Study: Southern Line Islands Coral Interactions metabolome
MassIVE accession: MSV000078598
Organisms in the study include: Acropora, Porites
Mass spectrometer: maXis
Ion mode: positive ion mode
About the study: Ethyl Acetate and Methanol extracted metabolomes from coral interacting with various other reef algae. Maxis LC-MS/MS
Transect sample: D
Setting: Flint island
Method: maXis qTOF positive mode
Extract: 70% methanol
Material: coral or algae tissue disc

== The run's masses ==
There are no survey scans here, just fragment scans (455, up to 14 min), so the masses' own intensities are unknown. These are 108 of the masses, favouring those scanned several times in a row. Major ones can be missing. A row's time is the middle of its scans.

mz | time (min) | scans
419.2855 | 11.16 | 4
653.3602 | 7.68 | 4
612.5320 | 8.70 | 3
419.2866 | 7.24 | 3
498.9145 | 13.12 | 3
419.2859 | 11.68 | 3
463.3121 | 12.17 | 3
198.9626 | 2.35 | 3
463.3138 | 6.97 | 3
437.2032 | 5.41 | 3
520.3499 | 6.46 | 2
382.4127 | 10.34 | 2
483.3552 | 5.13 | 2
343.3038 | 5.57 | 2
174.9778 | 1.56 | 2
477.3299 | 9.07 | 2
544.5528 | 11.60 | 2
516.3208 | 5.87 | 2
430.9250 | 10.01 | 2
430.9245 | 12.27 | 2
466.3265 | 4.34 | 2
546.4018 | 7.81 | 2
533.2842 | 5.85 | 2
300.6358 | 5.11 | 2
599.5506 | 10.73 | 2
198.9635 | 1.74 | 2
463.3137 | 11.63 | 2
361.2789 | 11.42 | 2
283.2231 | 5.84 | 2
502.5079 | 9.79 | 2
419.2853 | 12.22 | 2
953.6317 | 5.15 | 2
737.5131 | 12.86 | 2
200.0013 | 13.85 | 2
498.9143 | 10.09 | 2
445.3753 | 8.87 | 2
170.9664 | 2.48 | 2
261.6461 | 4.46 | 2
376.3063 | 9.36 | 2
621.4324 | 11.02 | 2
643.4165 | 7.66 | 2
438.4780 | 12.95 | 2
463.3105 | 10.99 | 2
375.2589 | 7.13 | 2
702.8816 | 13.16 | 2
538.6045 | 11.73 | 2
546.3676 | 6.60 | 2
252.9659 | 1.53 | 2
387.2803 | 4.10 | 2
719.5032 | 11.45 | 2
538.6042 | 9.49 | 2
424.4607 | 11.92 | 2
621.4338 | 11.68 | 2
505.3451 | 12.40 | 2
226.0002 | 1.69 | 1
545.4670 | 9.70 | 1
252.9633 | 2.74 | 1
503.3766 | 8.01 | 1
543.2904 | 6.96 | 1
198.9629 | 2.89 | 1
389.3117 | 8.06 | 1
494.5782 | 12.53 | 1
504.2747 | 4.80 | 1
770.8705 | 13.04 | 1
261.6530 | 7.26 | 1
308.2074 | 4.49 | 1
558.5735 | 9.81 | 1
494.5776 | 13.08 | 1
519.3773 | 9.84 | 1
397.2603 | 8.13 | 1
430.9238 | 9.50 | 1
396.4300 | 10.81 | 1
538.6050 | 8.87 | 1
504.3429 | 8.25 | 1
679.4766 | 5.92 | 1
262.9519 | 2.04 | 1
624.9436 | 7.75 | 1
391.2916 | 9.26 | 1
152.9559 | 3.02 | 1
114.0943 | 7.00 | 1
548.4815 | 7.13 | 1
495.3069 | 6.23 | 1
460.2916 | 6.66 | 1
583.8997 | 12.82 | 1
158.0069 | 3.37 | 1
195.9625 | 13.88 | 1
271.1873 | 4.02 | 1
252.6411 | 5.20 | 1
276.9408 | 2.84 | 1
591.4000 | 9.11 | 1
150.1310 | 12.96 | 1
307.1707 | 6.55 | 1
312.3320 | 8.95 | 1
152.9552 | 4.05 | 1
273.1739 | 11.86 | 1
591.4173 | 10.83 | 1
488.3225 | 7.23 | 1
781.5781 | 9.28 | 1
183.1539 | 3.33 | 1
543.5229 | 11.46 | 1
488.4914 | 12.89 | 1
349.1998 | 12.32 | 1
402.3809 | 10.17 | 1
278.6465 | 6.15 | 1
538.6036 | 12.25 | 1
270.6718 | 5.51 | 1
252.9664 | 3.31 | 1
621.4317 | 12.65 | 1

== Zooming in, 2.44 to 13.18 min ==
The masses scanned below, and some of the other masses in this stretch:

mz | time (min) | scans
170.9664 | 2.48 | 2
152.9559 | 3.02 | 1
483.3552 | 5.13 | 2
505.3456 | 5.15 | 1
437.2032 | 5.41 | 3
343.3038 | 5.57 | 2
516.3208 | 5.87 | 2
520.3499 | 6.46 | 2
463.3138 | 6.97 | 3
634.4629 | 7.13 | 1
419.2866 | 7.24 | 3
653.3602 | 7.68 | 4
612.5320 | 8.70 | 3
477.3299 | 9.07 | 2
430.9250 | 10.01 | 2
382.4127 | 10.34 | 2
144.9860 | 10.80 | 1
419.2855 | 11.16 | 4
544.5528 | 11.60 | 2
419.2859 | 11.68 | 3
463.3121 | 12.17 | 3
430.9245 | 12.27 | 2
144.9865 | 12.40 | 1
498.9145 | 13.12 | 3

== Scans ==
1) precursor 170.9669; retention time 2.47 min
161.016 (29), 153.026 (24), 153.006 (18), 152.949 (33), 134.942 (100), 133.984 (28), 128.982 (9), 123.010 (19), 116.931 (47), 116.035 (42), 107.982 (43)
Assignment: Likely inorganic or metal-containing ion. This scan alone may not settle the call. Estimated probability 0.78.

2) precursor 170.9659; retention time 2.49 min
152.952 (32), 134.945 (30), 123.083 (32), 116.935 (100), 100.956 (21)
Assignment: Likely inorganic or metal-containing ion. Estimated probability 0.80.

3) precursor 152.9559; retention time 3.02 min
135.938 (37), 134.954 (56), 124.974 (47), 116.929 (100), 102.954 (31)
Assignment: Tentative composition C3H6BrO2+. This scan alone may not settle the call. Much of the strong signal is not assigned to this ion.

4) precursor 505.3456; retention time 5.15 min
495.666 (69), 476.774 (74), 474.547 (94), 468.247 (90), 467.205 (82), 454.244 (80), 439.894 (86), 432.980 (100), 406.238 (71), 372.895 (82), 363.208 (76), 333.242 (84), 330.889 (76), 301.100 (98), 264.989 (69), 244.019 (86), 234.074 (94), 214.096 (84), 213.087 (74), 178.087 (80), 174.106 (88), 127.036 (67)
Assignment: Tentative composition C29H49N2O3S+.

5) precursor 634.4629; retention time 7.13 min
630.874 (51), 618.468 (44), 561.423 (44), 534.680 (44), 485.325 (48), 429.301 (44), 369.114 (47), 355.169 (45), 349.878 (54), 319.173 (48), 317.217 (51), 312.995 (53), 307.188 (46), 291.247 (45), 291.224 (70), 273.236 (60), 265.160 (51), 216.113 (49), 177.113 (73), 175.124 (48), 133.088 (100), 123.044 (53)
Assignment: Tentative composition C33H64NO10+. This scan alone may not settle the call.

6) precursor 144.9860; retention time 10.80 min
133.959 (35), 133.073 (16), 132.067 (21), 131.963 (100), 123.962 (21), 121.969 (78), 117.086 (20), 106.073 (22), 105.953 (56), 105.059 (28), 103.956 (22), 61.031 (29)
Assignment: Likely inorganic or metal-containing ion. Estimated probability 0.80.

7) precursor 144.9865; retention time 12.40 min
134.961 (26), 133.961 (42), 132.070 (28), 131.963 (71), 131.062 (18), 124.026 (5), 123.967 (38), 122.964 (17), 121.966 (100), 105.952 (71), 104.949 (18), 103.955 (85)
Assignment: Likely inorganic or metal-containing ion. Estimated probability 0.80.

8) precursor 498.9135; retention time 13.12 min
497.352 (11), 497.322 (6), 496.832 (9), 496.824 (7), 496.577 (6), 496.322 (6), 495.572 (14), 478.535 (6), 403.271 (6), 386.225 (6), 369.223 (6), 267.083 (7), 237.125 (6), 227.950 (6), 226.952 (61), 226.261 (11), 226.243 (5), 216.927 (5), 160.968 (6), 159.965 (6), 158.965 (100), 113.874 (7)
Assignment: Likely inorganic or metal-containing ion. This scan alone may not settle the call. Estimated probability 0.62.

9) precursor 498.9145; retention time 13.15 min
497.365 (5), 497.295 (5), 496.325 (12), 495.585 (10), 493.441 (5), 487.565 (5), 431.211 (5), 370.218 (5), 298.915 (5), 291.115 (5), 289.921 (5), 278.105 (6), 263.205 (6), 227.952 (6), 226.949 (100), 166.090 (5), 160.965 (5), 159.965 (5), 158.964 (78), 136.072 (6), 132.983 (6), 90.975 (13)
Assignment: Likely inorganic or metal-containing ion. This scan alone may not settle the call. Estimated probability 0.71.

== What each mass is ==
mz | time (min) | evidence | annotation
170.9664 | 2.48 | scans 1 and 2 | probably an inorganic or metal-containing ion
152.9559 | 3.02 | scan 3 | tentatively C3H6BrO2+ (the spectrum may be mixed)
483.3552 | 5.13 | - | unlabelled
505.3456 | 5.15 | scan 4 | tentatively C29H49N2O3S+
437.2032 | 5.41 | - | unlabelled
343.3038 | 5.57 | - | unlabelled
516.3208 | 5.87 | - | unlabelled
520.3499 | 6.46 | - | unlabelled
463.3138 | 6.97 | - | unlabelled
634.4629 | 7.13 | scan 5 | tentatively C33H64NO10+
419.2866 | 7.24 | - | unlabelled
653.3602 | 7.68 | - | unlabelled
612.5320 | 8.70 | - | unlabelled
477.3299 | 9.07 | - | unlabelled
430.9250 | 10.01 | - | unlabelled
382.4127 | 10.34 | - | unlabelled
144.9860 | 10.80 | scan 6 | probably an inorganic or metal-containing ion
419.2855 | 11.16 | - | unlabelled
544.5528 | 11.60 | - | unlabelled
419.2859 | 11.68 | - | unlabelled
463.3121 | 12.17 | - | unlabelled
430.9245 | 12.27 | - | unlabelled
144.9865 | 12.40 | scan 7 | probably an inorganic or metal-containing ion
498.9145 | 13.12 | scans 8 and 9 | probably an inorganic or metal-containing ion